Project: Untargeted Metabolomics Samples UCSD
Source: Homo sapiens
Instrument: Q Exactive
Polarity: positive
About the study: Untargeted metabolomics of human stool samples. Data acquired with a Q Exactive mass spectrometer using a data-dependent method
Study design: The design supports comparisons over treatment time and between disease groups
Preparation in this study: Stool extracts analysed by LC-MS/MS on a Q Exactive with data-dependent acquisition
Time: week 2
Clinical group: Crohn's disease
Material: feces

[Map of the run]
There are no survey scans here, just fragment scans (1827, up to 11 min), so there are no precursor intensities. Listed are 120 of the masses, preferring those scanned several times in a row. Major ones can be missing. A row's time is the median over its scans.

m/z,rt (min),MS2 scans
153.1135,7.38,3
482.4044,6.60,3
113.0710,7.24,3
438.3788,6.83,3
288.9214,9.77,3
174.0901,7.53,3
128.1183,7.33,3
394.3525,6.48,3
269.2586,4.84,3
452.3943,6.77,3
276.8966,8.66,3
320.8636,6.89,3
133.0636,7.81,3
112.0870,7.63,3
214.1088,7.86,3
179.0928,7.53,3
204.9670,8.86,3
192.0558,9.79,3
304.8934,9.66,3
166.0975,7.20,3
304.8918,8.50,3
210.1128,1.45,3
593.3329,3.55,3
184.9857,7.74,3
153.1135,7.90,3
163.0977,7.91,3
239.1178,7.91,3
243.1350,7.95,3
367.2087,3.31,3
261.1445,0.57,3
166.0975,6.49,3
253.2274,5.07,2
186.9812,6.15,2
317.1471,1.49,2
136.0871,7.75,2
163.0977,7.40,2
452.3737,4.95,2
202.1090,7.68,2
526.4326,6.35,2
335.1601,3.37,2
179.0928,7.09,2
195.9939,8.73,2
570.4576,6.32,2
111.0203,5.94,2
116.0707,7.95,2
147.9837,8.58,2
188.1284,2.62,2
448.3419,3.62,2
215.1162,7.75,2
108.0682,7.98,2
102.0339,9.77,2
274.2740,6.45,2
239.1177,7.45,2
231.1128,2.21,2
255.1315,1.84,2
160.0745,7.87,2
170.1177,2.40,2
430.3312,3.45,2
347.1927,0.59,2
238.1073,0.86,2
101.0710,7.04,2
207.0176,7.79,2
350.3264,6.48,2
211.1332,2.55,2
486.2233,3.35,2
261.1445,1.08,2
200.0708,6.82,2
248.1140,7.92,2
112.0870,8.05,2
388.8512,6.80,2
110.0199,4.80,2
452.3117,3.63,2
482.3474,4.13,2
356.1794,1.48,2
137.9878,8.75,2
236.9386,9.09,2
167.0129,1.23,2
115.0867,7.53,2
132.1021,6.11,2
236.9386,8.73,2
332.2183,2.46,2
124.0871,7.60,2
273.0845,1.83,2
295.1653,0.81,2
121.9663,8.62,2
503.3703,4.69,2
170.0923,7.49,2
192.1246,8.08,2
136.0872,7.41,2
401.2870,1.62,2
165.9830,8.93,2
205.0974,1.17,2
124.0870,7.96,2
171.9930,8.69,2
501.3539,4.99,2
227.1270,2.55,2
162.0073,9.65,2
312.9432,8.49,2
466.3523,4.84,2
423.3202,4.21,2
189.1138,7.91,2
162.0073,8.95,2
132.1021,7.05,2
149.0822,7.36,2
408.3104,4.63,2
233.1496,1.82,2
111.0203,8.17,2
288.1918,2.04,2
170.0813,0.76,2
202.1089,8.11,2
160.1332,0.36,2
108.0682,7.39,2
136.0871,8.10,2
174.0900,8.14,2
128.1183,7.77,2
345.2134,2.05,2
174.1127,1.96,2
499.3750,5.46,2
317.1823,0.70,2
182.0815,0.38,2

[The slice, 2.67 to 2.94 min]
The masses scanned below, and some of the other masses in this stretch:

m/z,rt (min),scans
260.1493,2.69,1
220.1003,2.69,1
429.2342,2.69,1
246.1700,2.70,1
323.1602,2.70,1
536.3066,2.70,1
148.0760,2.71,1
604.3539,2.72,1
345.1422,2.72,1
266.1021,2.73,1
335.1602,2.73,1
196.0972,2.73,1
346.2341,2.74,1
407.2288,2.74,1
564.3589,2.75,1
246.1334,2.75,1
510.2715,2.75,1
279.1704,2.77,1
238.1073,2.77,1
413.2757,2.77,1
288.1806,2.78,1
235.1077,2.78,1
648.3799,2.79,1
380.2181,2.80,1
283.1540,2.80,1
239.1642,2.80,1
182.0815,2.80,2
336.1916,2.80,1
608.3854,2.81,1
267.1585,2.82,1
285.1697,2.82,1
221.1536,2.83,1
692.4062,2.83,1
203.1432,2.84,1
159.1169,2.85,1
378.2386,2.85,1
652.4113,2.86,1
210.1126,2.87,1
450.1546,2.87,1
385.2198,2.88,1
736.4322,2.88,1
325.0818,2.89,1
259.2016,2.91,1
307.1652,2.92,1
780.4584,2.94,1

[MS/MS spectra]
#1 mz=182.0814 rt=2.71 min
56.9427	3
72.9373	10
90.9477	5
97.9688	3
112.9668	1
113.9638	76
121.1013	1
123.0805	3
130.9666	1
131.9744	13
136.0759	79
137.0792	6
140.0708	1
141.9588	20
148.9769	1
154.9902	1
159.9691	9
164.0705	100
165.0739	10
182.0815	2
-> Neutral losses: H2O to 164.0705, CH2O2 to 136.0759. Fragments: 164.0705 C9H10NO2+, 136.0759 C8H10NO+. Ion formula probably C9H12NO3+.

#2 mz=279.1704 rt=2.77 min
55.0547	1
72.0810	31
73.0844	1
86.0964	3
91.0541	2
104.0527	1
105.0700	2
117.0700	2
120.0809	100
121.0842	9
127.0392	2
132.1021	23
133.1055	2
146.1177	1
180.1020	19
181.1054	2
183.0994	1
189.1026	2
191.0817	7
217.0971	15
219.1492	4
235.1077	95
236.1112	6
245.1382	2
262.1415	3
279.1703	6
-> Composition C15H23N2O3+; not identified further. Likely class: Carboxylic acids and derivatives.

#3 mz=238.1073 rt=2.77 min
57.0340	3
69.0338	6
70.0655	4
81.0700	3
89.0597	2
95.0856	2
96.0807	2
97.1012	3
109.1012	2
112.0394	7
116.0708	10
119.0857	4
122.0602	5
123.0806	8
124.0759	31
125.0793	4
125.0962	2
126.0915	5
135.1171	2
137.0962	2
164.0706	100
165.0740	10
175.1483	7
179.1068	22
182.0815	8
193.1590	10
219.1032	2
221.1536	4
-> Assigned ions: 164.0706 C9H10NO2+, 124.0759 C7H10NO+. Ion C12H16NO4+, likely [M+H]+ of C12H15NO4; structure open.

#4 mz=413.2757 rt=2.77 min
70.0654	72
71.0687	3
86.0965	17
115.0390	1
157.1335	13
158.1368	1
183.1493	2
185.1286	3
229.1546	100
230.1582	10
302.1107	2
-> Fragments: 229.1546 C11H21N2O3+, 70.0654 C4H8N+. Ion C20H37N4O5+, likely [M+H]+ of C20H36N4O5; structure open. Likely class: Polypeptides.

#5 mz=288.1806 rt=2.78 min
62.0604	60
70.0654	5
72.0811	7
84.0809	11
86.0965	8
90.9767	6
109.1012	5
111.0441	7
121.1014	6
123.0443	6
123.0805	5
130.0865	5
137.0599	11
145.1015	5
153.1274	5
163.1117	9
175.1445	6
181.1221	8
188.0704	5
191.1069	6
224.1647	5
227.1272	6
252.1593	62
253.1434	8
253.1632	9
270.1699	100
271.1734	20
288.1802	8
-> Ion C14H26NO5+, likely [M+H]+ of C14H25NO5; structure open.
Ranked candidates for C14H25NO5 [M+H]+:
- O=C(O)CCCCCCCC(=O)CCC(=O)NCCO: 31%
- something else: 69%

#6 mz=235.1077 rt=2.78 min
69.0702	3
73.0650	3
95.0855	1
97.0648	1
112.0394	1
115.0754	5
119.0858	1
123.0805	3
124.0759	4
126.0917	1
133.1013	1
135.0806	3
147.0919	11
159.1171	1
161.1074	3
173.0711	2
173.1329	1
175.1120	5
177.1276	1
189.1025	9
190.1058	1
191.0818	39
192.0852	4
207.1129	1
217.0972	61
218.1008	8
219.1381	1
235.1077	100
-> Composition C12H15N2O3+; not identified further.

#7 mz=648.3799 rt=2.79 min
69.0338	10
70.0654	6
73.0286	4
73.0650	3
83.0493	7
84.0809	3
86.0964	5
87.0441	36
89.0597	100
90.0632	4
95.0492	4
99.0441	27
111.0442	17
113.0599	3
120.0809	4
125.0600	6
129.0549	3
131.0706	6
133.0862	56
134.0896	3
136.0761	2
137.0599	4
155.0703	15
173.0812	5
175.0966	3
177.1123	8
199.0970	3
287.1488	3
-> Fragment formulas: 133.0862 C6H13O3+, 99.0441 C5H7O2+, 89.0597 C4H9O2+, 87.0441 C4H7O2+. Ion C28H58NO15+, likely [M+NH4]+ of C28H54O15; structure open.
Ranked candidates for C28H54O15 [M+NH4]+:
- OCCOCCOCCOCCOCCOCCOC1COC2C(OCCOCCOCCOCCOCCO)COC12 (in silico): 14%
- something else: 86%

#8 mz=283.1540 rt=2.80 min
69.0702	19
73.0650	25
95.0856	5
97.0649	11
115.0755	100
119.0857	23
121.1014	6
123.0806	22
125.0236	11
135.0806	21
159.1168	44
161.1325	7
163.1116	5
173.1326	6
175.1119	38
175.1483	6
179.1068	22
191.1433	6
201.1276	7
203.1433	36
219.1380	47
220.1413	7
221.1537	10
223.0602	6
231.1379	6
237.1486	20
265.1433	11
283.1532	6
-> Composition C15H23O5+; not identified further.

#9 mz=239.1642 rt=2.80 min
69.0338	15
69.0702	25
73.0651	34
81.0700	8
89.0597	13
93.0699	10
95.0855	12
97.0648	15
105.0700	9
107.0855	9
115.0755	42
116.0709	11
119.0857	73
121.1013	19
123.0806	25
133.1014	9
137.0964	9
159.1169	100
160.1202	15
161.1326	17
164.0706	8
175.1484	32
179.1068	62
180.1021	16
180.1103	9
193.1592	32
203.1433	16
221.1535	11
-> Fragments: 193.1592 C13H21O+, 179.1068 C11H15O2+, 159.1169 C12H15+, 119.0857 C9H11+, 115.0755 C6H11O2+, 73.0651 C4H9O+. Composition C14H23O3+; not identified further.

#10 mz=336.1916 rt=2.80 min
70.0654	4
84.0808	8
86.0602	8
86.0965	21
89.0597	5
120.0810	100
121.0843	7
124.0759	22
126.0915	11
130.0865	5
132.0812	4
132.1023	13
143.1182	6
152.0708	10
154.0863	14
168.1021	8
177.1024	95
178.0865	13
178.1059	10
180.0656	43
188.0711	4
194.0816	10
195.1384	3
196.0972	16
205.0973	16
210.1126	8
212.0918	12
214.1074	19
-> Peaks explained: 180.0656 C9H10NO3+, 177.1024 C10H13N2O+, 120.0810 C8H10N+. Ion C17H26N3O4+, likely [M+H]+ of C17H25N3O4; structure open.
Ranked candidates for C17H25N3O4 [M+H]+:
- Gly-Phe-Ile, CCC(C)C(NC(=O)C(Cc1ccccc1)NC(=O)CN)C(=O)O: 14%
- Gly-Phe-Leu, CC(C)CC(NC(=O)C(Cc1ccccc1)NC(=O)CN)C(=O)O: 13%
- Phe-Gly-Leu, CC(C)CC(NC(=O)CNC(=O)C(N)Cc1ccccc1)C(=O)O: 4%
- Phe-Gly-Ile, CCC(C)C(NC(=O)CNC(=O)C(N)Cc1ccccc1)C(=O)O: 3%
- something else: 66%

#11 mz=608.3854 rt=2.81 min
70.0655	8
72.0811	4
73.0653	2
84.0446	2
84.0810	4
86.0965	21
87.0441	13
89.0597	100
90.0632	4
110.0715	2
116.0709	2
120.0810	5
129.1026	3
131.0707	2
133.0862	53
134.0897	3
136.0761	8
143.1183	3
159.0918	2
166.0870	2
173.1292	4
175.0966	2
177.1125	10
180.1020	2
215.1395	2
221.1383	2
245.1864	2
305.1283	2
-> Fragments: 177.1125 C8H17O4+, 133.0862 C6H13O3+, 89.0597 C4H9O2+, 87.0441 C4H7O2+. Composition C26H58NO14+; not identified further. Likely class: Organooxygen compounds.

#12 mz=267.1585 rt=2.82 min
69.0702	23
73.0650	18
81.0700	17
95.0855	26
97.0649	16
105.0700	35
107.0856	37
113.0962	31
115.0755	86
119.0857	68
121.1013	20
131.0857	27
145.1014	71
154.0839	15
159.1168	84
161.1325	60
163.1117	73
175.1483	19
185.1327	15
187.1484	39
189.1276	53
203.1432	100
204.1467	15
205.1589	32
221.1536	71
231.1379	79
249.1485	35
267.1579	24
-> Composition C15H23O4+; not identified further.

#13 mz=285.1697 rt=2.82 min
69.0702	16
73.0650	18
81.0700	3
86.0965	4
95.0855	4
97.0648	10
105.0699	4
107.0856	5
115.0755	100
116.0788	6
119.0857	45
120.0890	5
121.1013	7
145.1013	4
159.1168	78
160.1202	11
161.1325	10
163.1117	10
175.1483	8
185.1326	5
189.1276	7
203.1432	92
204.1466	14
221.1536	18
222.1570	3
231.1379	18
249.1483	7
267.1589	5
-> Composition C15H25O5+; not identified further.

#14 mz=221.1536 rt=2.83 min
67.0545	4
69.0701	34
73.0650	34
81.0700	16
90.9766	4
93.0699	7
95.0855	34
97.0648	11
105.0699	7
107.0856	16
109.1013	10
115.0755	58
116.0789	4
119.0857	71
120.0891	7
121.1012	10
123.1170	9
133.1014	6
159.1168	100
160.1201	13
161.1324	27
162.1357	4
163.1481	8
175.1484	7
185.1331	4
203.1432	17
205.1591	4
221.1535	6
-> Fragment formulas: 159.1168 C12H15+, 119.0857 C9H11+, 115.0755 C6H11O2+, 95.0855 C7H11+. Composition C14H21O2+; not identified further.

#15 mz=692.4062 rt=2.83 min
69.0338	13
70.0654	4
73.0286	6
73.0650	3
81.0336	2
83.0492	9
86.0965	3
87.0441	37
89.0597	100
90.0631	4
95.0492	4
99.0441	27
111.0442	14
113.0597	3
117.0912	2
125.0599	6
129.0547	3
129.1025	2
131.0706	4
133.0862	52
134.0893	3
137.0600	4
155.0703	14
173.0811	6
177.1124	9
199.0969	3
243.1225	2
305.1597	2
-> Ion C30H62NO16+, likely [M+NH4]+ of C30H58O16; structure open.

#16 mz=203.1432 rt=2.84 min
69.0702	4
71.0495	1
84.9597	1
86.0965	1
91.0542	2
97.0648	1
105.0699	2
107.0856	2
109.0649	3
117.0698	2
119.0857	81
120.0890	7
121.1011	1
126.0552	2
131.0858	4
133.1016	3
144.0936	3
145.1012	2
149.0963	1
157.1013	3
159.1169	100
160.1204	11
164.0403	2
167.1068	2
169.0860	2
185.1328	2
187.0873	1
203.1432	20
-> Fragments: 159.1169 C12H15+, 119.0857 C9H11+. Composition C14H19O+; not identified further.

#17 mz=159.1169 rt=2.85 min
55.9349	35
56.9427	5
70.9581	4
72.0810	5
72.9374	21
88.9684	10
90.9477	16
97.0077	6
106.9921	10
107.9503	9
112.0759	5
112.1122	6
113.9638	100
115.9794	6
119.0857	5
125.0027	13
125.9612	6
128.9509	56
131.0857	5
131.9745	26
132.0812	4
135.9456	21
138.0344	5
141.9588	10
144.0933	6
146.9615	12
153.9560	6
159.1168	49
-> Composition C12H15+; not identified further. Possibly formed in the source. Some main peaks are unassigned, so the spectrum may be mixed.

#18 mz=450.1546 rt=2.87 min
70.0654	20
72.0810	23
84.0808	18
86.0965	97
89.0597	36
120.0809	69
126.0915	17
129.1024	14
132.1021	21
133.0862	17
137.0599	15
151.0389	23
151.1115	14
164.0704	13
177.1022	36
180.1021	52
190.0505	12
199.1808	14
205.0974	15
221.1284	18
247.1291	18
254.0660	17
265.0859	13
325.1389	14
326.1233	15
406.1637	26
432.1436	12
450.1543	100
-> Neutral losses: H2O to 432.1436. Ion C25H24NO7+, likely [M+H]+ of C25H23NO7; structure open.

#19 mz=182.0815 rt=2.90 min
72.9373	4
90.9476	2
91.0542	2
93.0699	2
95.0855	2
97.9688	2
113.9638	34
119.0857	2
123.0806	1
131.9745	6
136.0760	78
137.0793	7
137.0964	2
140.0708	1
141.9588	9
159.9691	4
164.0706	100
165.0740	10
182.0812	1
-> Fragment formulas: 164.0706 C9H10NO2+, 136.0760 C8H10NO+. Ion C9H12NO3+, likely [M+H]+ of C9H11NO3; structure open.

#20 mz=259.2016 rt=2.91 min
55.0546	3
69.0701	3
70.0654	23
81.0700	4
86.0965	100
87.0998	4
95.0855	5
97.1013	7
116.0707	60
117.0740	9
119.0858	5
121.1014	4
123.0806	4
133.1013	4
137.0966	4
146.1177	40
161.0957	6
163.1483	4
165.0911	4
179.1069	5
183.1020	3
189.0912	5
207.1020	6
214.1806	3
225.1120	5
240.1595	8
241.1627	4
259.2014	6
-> Ion C13H27N2O3+, likely [M+H]+ of C13H26N2O3; structure open. Likely class: Carboxylic acids and derivatives.
Ranked candidates for C13H26N2O3 [M+H]+:
- Leu-leu-ome, COC(=O)C(CC(C)C)NC(=O)C(N)CC(C)C: 12%
- something else: 88%

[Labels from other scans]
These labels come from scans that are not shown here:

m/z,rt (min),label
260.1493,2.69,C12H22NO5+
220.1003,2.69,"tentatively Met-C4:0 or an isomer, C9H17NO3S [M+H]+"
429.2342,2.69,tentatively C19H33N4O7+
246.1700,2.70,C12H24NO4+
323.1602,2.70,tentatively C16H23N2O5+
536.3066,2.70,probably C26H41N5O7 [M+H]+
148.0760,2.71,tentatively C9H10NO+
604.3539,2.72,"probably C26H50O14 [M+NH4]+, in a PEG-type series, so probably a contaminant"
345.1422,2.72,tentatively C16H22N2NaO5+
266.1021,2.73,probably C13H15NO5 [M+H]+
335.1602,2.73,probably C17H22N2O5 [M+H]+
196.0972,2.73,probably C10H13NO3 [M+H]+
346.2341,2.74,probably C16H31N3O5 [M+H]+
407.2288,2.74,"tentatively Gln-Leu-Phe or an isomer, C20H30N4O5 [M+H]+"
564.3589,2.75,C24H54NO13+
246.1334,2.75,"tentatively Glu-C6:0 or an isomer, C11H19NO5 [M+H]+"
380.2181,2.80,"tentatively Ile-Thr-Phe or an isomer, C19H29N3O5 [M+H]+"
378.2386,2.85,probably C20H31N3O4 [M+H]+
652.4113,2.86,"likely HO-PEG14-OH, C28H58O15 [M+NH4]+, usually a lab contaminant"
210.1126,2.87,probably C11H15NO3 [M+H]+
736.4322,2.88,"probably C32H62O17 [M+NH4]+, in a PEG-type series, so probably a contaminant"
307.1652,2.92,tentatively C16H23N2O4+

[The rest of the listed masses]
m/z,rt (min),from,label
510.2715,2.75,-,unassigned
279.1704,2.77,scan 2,C15H23N2O3+
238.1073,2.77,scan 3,probably C12H15NO4 [M+H]+
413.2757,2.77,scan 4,probably C20H36N4O5 [M+H]+
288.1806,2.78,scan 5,probably C14H25NO5 [M+H]+
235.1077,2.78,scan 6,C12H15N2O3+
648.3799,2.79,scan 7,"probably C28H54O15 [M+NH4]+, in a PEG-type series, so probably a contaminant"
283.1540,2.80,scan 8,C15H23O5+
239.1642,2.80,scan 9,C14H23O3+
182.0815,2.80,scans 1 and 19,probably C9H11NO3 [M+H]+
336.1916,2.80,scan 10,probably C17H25N3O4 [M+H]+
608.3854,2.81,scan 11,C26H58NO14+
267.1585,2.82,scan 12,C15H23O4+
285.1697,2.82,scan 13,C15H25O5+
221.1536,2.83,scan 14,C14H21O2+
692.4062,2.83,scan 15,"probably C30H58O16 [M+NH4]+, in a PEG-type series, so probably a contaminant"
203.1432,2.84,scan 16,C14H19O+
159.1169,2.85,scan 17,probably C12H15+ (the spectrum may be mixed)
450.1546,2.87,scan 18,probably C25H23NO7 [M+H]+
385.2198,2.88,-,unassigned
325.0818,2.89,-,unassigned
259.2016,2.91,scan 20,probably C13H26N2O3 [M+H]+
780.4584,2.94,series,"likely a PEG-type polymer or detergent, one of a series with steps of C2H4O"